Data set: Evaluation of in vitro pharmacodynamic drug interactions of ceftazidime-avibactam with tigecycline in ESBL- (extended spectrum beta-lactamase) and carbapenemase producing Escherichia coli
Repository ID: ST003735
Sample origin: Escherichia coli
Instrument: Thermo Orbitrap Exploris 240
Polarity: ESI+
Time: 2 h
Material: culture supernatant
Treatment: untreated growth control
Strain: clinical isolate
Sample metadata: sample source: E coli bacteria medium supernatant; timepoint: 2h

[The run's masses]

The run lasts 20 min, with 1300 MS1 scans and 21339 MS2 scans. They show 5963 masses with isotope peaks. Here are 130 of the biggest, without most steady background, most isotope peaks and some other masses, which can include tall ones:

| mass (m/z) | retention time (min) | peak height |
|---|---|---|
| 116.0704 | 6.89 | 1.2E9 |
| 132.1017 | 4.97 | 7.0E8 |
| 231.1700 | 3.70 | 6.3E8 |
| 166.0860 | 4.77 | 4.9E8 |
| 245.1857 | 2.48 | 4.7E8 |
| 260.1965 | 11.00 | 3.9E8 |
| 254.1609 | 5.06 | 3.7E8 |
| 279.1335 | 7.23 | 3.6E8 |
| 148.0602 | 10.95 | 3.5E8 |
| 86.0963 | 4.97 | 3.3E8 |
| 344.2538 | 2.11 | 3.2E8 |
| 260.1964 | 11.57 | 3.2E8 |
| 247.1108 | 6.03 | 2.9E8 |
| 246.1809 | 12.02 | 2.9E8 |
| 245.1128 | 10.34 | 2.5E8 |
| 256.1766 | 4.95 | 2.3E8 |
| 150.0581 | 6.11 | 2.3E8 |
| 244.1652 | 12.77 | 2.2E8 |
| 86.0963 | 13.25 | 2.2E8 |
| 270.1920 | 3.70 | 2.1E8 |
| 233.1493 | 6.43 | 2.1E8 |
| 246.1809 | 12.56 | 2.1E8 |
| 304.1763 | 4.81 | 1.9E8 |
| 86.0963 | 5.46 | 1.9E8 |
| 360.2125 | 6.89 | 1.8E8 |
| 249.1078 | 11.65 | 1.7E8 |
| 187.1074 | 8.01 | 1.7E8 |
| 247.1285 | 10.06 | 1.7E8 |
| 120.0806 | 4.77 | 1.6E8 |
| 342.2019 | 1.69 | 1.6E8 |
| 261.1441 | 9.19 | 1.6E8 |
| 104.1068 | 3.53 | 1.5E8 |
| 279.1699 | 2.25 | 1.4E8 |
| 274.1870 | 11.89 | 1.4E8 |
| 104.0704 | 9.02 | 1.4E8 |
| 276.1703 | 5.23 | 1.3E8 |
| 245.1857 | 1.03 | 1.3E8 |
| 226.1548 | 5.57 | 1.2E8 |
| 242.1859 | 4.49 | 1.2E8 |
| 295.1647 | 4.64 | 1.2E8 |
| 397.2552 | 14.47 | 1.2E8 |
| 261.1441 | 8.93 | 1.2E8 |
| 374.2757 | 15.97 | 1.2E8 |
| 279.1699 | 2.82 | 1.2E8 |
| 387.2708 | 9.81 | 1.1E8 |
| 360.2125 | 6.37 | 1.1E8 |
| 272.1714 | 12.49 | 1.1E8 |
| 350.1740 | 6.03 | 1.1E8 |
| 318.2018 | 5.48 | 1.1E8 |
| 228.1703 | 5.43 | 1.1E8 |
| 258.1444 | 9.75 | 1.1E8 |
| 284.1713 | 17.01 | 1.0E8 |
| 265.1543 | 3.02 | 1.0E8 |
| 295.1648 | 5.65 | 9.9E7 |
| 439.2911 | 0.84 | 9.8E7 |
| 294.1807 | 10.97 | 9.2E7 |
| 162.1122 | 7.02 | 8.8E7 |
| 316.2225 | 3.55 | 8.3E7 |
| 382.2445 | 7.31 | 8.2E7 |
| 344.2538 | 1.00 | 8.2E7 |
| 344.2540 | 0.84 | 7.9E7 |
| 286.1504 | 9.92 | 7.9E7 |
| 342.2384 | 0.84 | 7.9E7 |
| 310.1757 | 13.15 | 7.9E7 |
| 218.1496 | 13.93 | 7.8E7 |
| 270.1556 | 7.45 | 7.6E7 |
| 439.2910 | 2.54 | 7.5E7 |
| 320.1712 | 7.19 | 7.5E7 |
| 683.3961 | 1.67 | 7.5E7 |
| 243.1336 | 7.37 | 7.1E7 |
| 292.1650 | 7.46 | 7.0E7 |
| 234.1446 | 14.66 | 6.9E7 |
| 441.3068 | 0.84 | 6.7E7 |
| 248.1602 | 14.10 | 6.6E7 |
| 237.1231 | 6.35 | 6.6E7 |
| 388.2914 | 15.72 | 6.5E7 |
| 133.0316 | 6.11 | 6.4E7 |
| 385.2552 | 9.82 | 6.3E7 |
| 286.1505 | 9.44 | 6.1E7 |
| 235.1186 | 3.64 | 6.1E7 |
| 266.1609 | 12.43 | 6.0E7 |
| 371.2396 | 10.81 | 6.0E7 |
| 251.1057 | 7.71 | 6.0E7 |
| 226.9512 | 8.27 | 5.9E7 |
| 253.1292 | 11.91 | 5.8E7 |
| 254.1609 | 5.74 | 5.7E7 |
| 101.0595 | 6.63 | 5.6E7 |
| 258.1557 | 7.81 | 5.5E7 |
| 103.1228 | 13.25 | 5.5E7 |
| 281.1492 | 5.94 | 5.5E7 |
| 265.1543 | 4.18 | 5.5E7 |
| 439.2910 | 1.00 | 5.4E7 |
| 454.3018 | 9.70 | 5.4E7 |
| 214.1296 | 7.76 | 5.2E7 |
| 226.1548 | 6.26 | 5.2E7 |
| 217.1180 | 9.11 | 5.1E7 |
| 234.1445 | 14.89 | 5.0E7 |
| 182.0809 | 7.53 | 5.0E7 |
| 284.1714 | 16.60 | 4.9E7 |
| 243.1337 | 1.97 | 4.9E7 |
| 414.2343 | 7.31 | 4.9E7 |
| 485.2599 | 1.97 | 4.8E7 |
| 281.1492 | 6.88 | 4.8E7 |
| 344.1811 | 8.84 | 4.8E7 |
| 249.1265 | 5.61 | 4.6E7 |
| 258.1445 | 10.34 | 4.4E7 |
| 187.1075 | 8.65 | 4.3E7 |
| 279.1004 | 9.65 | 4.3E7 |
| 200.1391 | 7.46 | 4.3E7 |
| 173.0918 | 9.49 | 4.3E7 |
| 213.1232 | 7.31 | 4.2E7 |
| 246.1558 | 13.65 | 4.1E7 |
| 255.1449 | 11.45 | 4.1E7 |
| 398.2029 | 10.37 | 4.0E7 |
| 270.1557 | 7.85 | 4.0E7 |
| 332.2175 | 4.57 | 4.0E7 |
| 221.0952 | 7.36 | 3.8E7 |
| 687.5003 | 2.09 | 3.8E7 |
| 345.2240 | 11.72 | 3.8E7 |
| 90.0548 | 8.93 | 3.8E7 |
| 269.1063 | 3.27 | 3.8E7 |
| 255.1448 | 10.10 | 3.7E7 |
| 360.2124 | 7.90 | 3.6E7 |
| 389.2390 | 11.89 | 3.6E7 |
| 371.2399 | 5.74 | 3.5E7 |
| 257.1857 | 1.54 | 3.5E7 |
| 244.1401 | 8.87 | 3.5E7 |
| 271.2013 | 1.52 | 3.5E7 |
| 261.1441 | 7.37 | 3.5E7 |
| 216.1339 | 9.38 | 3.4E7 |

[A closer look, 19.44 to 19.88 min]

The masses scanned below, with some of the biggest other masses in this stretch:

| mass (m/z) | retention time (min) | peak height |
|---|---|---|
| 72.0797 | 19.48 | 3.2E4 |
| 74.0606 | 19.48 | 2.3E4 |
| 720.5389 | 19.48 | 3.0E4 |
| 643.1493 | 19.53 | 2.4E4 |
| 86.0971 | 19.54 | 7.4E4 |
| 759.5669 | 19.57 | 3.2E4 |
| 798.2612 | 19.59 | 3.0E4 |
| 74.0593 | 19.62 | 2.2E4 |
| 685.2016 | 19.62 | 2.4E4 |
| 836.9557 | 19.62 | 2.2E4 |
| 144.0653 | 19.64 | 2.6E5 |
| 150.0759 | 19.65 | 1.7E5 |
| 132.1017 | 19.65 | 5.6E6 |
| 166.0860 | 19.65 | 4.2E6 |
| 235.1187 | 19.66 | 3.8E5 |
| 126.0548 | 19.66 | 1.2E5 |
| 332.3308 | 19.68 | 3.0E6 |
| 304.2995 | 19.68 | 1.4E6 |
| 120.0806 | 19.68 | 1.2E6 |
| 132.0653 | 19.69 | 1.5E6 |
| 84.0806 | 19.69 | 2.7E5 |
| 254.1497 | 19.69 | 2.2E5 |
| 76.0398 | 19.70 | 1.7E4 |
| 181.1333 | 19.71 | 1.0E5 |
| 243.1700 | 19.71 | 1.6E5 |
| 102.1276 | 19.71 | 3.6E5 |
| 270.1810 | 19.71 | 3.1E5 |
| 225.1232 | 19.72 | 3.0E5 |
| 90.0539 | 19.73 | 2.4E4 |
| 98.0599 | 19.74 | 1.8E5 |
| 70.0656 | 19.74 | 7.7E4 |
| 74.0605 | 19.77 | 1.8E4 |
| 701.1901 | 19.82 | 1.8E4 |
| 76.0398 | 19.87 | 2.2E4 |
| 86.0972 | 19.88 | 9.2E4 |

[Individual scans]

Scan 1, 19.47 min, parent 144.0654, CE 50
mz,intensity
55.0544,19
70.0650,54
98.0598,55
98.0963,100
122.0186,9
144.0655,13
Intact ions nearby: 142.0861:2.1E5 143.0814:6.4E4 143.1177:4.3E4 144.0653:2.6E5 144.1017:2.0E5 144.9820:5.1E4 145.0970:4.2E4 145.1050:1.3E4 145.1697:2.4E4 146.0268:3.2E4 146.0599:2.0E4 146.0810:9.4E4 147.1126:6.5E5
Likely formula C6H9NO3 ([M+H]+, ion C6H10NO3+). (p = 0.91).
Candidates for C6H9NO3 [M+H]+, with the chance of each:
- O=C1CCCC(C(=O)O)N1, p=0.13
- 3-formylpyrrolidine-2-carboxylic acid, O=CC1CCNC1C(=O)O, p=0.03
- 5-methyl-4-oxopyrrolidine-2-carboxylic acid, CC1NC(C(=O)O)CC1=O, p=0.03
- none of these, p=0.81
Fragment ions:
- m/z 55.0544 C4H7+ (C2H3NO3 lost)
- m/z 70.0650 C4H8N+ (C2H2O3 lost)
- m/z 98.0598 C5H8NO+ (CH2O2 lost)
- m/z 144.0655 C6H10NO3+ (precursor)

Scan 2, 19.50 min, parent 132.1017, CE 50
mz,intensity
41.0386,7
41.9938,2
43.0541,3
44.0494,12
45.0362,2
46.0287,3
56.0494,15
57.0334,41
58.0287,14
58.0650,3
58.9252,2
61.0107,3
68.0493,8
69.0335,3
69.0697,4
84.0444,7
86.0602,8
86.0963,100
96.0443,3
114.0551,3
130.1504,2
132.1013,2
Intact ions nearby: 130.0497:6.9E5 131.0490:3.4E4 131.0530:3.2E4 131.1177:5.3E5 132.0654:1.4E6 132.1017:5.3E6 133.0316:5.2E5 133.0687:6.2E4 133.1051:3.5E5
[M+H]+ of C6H13NO2; probably Leucine, CC(C)CC(N)C(=O)O or a near isomer. (p = 0.82). Likely class: Carboxylic acids and derivatives.
Fragment ions:
- m/z 41.0386 C3H5+ (C3H9NO2 lost)
- m/z 44.0494 C2H6N+ (C4H8O2 lost)
- m/z 56.0494 C3H6N+ (C3H8O2 lost)
- m/z 57.0334 C3H5O+ (C3H9NO lost)
- m/z 58.0287 C2H4NO+ (C4H10O lost)
- m/z 68.0493 C4H6N+
- m/z 69.0697 C5H9+ (CH5NO2 lost)
- m/z 84.0444 C4H6NO+
- m/z 86.0602 C4H8NO+ (C2H6O lost)
- m/z 86.0963 C5H12N+ (CH2O2 lost)
- m/z 132.1013 C6H14NO2+ (precursor)

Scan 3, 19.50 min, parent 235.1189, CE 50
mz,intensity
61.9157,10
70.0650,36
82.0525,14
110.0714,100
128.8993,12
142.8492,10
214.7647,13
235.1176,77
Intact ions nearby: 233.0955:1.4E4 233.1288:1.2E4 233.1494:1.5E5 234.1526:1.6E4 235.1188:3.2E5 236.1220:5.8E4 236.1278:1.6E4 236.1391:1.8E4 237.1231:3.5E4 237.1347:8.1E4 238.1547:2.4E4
[M+H]+ of C11H14N4O2, probably Cyclo(his-pro), O=C1C(Cc2cnc[nH]2)N=C(O)C2CCCN12. (p = 0.82).
Candidates for C11H14N4O2 [M+H]+, with the chance of each:
- Cyclo(his-pro), O=C1C(Cc2cnc[nH]2)N=C(O)C2CCCN12, p=0.82
- none of these, p=0.18
Fragment ions:
- m/z 70.0650 C4H8N+ pyrrolinium (proline/pyrrolidine immonium)
- m/z 110.0714 C5H8N3+ histidine immonium
- m/z 235.1176 C11H15N4O2+ (precursor)

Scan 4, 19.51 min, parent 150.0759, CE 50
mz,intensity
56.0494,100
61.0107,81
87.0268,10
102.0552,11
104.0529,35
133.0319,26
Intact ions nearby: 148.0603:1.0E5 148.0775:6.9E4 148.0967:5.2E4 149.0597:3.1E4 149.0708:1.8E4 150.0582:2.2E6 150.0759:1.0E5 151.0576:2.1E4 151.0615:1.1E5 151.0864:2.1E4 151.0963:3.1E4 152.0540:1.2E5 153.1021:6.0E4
Likely formula C5H11NO4 ([M+H]+, ion C5H12NO4+). Some main peaks are unassigned, so the spectrum may be mixed. The spectrum may be mixed.

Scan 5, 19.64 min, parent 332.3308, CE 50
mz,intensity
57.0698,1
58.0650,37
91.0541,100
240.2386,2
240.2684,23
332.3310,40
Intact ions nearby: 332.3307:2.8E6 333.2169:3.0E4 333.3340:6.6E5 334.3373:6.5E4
Composition C23H42N+; not identified further. (p = 1.00). Likely class: Benzene and substituted derivatives.
Fragment ions:
- m/z 58.0650 C3H8N+
- m/z 91.0541 C7H7+
- m/z 240.2684 C16H34N+ (C7H8 lost)
- m/z 332.3310 C23H42N+ (precursor)

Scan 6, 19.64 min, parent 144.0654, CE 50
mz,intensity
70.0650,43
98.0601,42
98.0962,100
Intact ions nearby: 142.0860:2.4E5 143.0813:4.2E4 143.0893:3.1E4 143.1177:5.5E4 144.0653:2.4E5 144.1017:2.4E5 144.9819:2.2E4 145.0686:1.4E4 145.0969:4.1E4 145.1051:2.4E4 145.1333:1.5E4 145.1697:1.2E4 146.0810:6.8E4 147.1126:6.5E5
Likely formula C6H9NO3 ([M+H]+, ion C6H10NO3+). The spectrum may be mixed.

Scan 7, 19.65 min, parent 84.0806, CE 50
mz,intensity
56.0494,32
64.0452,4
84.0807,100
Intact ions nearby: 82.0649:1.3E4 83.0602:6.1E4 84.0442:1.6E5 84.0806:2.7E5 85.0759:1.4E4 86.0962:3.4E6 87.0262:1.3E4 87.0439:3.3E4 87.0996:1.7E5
Likely formula C5H9N ([M+H]+, ion C5H10N+). (p = 0.73).
Candidates for C5H9N [M+H]+, with the chance of each:
- Pentanenitrile, CCCCC#N, p=0.05
- 2-Methylbutyronitrile, CCC(C)C#N, p=0.05
- none of these, p=0.90
Fragment ions:
- m/z 56.0494 C3H6N+ (C2H4 lost)
- m/z 84.0807 C5H10N+ (precursor)

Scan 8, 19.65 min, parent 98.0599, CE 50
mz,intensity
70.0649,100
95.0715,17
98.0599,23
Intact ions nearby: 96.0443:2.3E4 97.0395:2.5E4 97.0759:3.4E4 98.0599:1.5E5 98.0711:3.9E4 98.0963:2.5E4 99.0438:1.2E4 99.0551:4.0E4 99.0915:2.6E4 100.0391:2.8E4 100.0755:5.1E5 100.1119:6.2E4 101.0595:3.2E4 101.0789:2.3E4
[M+H-H2O]+ of C5H9NO2; best candidate, uncertain: Proline, O=C(O)C1CCCN1. A better scan would help confirm this. (p = 0.53).
Candidates for C5H9NO2 [M+H-H2O]+, with the chance of each:
- Proline, O=C(O)C1CCCN1, p=0.53
- none of these, p=0.47
Fragment ions:
- m/z 70.0649 C4H8N+ (CO lost)
- m/z 98.0599 C5H8NO+ (precursor)

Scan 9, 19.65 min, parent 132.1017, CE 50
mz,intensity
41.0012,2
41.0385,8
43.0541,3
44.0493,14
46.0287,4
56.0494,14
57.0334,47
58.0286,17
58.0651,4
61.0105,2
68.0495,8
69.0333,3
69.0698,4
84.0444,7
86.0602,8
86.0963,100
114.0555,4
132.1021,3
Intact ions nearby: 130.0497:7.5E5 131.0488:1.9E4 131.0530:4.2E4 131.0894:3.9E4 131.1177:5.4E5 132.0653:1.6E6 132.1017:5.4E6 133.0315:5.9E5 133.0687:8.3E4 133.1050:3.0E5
[M+H]+ of C6H13NO2; probably Leucine, CC(C)CC(N)C(=O)O or a near isomer. (p = 0.83). Likely class: Carboxylic acids and derivatives.
Fragment ions:
- m/z 41.0385 C3H5+ (C3H9NO2 lost)
- m/z 44.0493 C2H6N+ (C4H8O2 lost)
- m/z 46.0287 CH4NO+ (C5H10O lost)
- m/z 56.0494 C3H6N+ (C3H8O2 lost)
- m/z 57.0334 C3H5O+ (C3H9NO lost)
- m/z 58.0286 C2H4NO+ (C4H10O lost)
- m/z 58.0651 C3H8N+ (C3H6O2 lost)
- m/z 68.0495 C4H6N+
- m/z 69.0698 C5H9+ (CH5NO2 lost)
- m/z 84.0444 C4H6NO+
- m/z 86.0602 C4H8NO+ (C2H6O lost)
- m/z 86.0963 C5H12N+ (CH2O2 lost)
- m/z 132.1021 C6H14NO2+ (precursor)

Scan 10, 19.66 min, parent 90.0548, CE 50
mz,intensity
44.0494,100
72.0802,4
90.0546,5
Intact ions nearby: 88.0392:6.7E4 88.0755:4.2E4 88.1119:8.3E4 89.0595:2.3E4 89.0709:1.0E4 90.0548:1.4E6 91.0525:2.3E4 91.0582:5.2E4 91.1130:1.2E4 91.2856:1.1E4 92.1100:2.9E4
[M+H]+ of C3H7NO2; best candidate, uncertain: Alanine, CC(N)C(=O)O. (p = 0.51). Likely class: Carboxylic acids and derivatives.
Candidates for C3H7NO2 [M+H]+, with the chance of each:
- Alanine, CC(N)C(=O)O, p=0.51
- Sarcosine, CNCC(=O)O, p=0.13
- none of these, p=0.36
Fragment ions:
- m/z 44.0494 C2H6N+ (CH2O2 lost)
- m/z 90.0546 C3H8NO2+ (precursor)

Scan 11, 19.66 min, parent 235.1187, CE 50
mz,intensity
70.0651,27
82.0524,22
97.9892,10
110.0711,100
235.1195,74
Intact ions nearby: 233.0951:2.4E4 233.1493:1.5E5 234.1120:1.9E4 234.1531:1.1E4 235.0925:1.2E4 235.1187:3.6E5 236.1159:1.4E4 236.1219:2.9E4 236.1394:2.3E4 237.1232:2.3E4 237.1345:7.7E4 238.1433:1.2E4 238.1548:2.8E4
[M+H]+ of C11H14N4O2; best candidate, uncertain: Cyclo(his-pro), O=C1C(Cc2cnc[nH]2)N=C(O)C2CCCN12. (p = 0.61). Likely class: Carboxylic acids and derivatives.
Candidates for C11H14N4O2 [M+H]+, with the chance of each:
- Cyclo(his-pro), O=C1C(Cc2cnc[nH]2)N=C(O)C2CCCN12, p=0.61
- none of these, p=0.39
Fragment ions:
- m/z 70.0651 C4H8N+
- m/z 110.0711 C5H8N3+
- m/z 235.1195 C11H15N4O2+ (precursor)

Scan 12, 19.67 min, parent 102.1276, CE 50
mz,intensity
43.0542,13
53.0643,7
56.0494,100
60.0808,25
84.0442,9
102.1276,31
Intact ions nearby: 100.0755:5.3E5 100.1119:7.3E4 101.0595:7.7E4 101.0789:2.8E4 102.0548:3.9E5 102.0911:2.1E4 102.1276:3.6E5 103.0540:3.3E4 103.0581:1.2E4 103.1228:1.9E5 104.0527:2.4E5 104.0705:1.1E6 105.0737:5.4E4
Likely formula C6H15N ([M+H]+, ion C6H16N+). The spectrum may be mixed.

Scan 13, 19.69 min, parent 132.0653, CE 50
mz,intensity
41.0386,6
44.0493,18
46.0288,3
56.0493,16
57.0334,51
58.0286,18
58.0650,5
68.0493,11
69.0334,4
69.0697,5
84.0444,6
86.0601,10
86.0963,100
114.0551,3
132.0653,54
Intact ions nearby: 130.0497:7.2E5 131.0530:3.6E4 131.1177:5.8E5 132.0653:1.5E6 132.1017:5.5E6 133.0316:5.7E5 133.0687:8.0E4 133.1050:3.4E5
Composition C5H10NO3+; not identified further. (p = 0.99) Likely class: Carboxylic acids and derivatives. The spectrum may be mixed.
Fragment ions:
- m/z 41.0386 C3H5+ (C2H5NO3 lost)
- m/z 44.0493 C2H6N+ (C3H4O3 lost)
- m/z 56.0493 C3H6N+ (C2H4O3 lost)
- m/z 57.0334 C3H5O+ (C2H5NO2 lost)
- m/z 58.0286 C2H4NO+ (C3H6O2 lost)
- m/z 58.0650 C3H8N+ (C2H2O3 lost)
- m/z 68.0493 C4H6N+ (CH2O2 + H2O lost)
- m/z 69.0334 C4H5O+ (CH5NO2 lost)
- m/z 84.0444 C4H6NO+ (CH4O2 lost)
- m/z 86.0601 C4H8NO+ (CH2O2 lost)
- m/z 132.0653 C5H10NO3+ (precursor)

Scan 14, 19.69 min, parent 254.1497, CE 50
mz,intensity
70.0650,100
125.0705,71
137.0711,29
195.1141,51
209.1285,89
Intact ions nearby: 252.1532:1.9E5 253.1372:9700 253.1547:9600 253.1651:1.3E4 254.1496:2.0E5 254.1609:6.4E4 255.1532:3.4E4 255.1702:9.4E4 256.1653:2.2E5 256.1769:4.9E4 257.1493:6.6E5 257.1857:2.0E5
Best ion formula, uncertain: C12H20N3O3+. (p = 0.70).
Fragment ions:
- m/z 70.0650 C4H8N+
- m/z 125.0705 C6H9N2O+
- m/z 137.0711 C7H9N2O+
- m/z 209.1285 C11H17N2O2+ (CH3NO lost)

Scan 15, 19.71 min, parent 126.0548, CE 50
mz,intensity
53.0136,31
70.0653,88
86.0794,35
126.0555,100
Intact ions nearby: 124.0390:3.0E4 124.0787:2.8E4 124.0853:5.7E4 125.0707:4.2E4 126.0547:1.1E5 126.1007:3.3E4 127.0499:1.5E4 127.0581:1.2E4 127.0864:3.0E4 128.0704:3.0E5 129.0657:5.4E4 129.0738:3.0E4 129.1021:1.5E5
Composition C6H8NO2+; not identified further. (p = 0.98).
Fragment ions:
- m/z 70.0653 C4H8N+ (C2O2 lost)
- m/z 126.0555 C6H8NO2+ (precursor)

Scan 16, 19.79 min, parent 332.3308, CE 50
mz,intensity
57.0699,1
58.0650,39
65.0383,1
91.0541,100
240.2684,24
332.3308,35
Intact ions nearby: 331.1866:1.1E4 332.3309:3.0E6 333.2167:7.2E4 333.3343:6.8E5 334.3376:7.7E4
Composition C23H42N+; not identified further. (p = 1.00). Likely class: Benzene and substituted derivatives.
Fragment ions:
- m/z 58.0650 C3H8N+
- m/z 91.0541 C7H7+
- m/z 240.2684 C16H34N+ (C7H8 lost)
- m/z 332.3308 C23H42N+ (precursor)

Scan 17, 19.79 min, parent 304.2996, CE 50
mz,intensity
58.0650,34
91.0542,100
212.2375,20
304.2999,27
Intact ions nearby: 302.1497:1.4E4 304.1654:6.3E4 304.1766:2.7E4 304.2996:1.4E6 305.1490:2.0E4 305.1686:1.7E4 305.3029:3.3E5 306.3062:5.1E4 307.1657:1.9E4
Benzododecinium, CCCCCCCCCCCC[N+](C)(C)Cc1ccccc1 or a close isomer (C21H38N, [M]+). (p = 0.97). Likely class: Benzene and substituted derivatives.
Fragment ions:
- m/z 58.0650 C3H8N+
- m/z 91.0542 C7H7+
- m/z 212.2375 C14H30N+ (C7H8 lost)
- m/z 304.2999 C21H38N+ (precursor)

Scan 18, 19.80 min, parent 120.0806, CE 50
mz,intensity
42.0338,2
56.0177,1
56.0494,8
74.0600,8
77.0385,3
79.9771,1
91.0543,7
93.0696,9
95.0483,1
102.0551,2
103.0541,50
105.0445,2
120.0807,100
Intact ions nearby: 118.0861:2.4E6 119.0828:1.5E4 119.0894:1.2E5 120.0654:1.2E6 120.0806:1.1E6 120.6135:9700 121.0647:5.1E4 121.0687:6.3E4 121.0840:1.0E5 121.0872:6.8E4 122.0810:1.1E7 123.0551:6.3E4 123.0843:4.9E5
Composition C8H10N+; not identified further. Possibly formed in the source. (p = 1.00).
Fragment ions:
- m/z 42.0338 C2H4N+ (C6H6 lost)
- m/z 56.0494 C3H6N+ (C5H4 lost)
- m/z 77.0385 C6H5+ (C2H5N lost)
- m/z 91.0543 C7H7+ (CH3N lost)
- m/z 93.0696 C7H9+ (HCN lost)
- m/z 103.0541 C8H7+ (NH3 lost)
- m/z 120.0807 C8H10N+ (precursor)

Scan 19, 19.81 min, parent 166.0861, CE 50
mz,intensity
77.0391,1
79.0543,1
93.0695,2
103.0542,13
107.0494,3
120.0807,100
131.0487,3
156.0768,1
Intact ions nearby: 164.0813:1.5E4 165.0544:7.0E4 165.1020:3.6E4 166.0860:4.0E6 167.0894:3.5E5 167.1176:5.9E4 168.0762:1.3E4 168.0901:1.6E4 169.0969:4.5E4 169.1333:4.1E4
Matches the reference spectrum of Phenylalanine. Formula C9H11NO2, ion [M+H]+, structure NC(Cc1ccccc1)C(=O)O. Belongs to Organic acids and derivatives / Carboxylic acids and derivatives.
Fragment ions:
- m/z 79.0543 C6H7+ (C3H5NO2 lost)
- m/z 93.0695 C7H9+ (C2H3NO2 lost)
- m/z 103.0542 C8H7+ (CH5NO2 lost)
- m/z 107.0494 C7H7O+ (C2H5NO lost)
- m/z 120.0807 C8H10N+ (CH2O2 lost)
- m/z 131.0487 C9H7O+ (H2O + NH3 lost)

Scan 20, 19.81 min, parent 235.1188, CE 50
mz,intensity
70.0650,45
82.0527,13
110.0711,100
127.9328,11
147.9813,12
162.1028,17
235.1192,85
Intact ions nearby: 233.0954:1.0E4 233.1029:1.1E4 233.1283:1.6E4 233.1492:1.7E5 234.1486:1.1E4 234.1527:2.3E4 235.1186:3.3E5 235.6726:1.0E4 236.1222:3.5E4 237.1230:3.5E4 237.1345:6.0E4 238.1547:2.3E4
Composition C11H15N4O2+; not identified further. (p = 1.00). Likely class: Carboxylic acids and derivatives.
Fragment ions:
- m/z 70.0650 C4H8N+
- m/z 110.0711 C5H8N3+
- m/z 162.1028 C9H12N3+ (C2H3NO2 lost)
- m/z 235.1192 C11H15N4O2+ (precursor)

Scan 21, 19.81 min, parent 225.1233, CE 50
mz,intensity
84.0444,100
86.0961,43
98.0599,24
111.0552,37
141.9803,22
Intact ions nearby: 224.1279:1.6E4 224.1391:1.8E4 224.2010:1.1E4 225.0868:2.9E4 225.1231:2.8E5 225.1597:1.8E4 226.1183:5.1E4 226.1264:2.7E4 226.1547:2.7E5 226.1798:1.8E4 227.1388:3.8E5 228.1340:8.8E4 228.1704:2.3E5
Composition C11H17N2O3+; not identified further. (p = 0.99).
Fragment ions:
- m/z 84.0444 C4H6NO+
- m/z 86.0961 C5H12N+
- m/z 98.0599 C5H8NO+
- m/z 111.0552 C5H7N2O+

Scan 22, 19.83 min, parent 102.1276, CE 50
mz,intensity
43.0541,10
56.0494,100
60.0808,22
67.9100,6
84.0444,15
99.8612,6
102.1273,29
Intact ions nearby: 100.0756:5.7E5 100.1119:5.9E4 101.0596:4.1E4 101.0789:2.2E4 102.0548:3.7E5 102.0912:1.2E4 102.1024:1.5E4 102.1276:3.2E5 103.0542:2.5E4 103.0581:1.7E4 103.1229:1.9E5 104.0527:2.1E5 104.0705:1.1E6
Likely formula C6H15N ([M+H]+, ion C6H16N+). The spectrum may be mixed.

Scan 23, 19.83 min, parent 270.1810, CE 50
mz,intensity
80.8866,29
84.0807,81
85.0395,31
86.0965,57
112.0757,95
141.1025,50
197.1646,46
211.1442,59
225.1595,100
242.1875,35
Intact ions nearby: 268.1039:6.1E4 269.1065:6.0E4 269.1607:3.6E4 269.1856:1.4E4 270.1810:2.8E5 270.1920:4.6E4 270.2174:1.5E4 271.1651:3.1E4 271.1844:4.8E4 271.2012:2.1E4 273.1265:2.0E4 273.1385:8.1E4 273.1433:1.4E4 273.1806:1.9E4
Composition C13H24N3O3+; not identified further. (p = 0.94).
Fragment ions:
- m/z 84.0807 C5H10N+
- m/z 85.0395 C3H5N2O+
- m/z 86.0965 C5H12N+
- m/z 112.0757 C6H10NO+
- m/z 141.1025 C7H13N2O+
- m/z 197.1646 C11H21N2O+ (C2H3NO2 lost)
- m/z 211.1442 C11H19N2O2+ (C2H5NO lost)
- m/z 225.1595 C12H21N2O2+ (CH3NO lost)

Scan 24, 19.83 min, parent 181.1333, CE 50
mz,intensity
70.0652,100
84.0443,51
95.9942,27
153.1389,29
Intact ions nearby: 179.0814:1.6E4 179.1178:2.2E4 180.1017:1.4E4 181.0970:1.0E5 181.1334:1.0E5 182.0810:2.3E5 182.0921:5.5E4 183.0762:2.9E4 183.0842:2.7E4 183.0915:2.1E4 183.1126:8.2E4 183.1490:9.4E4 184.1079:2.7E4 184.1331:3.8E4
Composition C10H17N2O+; not identified further. (p = 1.00).
Fragment ions:
- m/z 70.0652 C4H8N+
- m/z 84.0443 C4H6NO+ (C6H11N lost)
- m/z 153.1389 C9H17N2+ (CO lost)

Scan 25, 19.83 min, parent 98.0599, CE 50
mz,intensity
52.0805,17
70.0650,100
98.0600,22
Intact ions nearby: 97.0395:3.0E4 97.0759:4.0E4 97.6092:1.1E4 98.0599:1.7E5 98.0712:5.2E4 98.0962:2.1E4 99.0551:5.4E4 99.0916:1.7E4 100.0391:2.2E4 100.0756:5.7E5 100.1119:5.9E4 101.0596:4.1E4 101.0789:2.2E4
Composition C5H8NO+; not identified further. A better scan would help confirm this. (p = 0.98).
Candidates, with the chance of each:
- Proline, O=C(O)C1CCCN1 as [M+H-H2O]+, p=0.09
- 3-prop-2-enylaziridin-2-one, C=CCC1NC1=O as [M+H]+, p=0.04
- none of these, p=0.87
Fragment ions:
- m/z 70.0650 C4H8N+ (CO lost)
- m/z 98.0600 C5H8NO+ (precursor)

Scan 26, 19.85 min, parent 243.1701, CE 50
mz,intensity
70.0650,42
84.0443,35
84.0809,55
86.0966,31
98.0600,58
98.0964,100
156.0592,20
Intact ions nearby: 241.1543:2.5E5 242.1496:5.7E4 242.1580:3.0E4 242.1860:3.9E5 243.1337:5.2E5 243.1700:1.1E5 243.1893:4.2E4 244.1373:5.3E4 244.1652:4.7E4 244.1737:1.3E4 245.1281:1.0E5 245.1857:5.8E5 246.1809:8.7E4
Composition C12H23N2O3+; not identified further. (p = 0.96).
Fragment ions:
- m/z 70.0650 C4H8N+
- m/z 84.0443 C4H6NO+
- m/z 84.0809 C5H10N+
- m/z 86.0966 C5H12N+
- m/z 98.0600 C5H8NO+
- m/z 98.0964 C6H12N+

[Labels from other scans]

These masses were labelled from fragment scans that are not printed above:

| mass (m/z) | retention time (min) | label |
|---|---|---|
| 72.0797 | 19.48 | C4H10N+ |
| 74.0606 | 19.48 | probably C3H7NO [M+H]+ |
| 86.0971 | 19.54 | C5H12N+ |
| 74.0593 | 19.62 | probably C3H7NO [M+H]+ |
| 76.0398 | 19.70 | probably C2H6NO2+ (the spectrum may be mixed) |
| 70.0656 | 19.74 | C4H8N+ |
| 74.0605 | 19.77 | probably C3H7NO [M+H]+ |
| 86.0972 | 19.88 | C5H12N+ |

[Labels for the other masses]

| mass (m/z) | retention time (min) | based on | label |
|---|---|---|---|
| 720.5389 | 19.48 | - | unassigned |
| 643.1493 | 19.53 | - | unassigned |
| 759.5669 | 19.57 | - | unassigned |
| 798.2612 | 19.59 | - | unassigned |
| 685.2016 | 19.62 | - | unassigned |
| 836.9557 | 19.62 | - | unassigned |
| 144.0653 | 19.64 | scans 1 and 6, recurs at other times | probably C6H9NO3 [M+H]+ (perhaps background, or a peak's tail) |
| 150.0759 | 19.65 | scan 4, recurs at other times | probably C5H11NO4 [M+H]+ (the spectrum may be mixed) (perhaps background, or a peak's tail) |
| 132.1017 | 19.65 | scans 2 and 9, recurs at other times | likely Leucine or an isomer, C6H13NO2 [M+H]+ (perhaps background, or a peak's tail) |
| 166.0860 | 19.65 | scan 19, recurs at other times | putatively Phenylalanine, C9H11NO2 [M+H]+ (perhaps background, or a peak's tail) |
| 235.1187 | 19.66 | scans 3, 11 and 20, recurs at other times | likely Cyclo(his-pro), C11H14N4O2 [M+H]+ (perhaps background, or a peak's tail) |
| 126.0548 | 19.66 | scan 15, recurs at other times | C6H8NO2+ (perhaps background, or a peak's tail) |
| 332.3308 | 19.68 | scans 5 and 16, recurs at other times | C23H42N+ (perhaps background, or a peak's tail) |
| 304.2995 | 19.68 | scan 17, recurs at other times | Benzododecinium or an isomer, C21H38N [M]+, usually a lab contaminant (perhaps background, or a peak's tail) |
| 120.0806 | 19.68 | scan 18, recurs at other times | C8H10N+ (perhaps background, or a peak's tail) |
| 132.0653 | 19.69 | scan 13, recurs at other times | C5H10NO3+ (the spectrum may be mixed) (perhaps background, or a peak's tail) |
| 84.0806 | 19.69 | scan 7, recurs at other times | probably C5H9N [M+H]+ (perhaps background, or a peak's tail) |
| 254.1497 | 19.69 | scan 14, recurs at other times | tentatively C12H20N3O3+ (perhaps background, or a peak's tail) |
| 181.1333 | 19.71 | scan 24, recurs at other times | C10H17N2O+ (perhaps background, or a peak's tail) |
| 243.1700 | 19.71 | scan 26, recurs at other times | C12H23N2O3+ (perhaps background, or a peak's tail) |
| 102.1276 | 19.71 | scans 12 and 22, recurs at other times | probably C6H15N [M+H]+ (the spectrum may be mixed) (perhaps background, or a peak's tail) |
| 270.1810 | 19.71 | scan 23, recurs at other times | C13H24N3O3+ (perhaps background, or a peak's tail) |
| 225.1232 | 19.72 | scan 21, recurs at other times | C11H17N2O3+ (perhaps background, or a peak's tail) |
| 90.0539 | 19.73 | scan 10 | tentatively Alanine, C3H7NO2 [M+H]+ |
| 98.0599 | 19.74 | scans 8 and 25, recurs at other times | tentatively Proline, C5H9NO2 [M+H-H2O]+ (perhaps background, or a peak's tail) |
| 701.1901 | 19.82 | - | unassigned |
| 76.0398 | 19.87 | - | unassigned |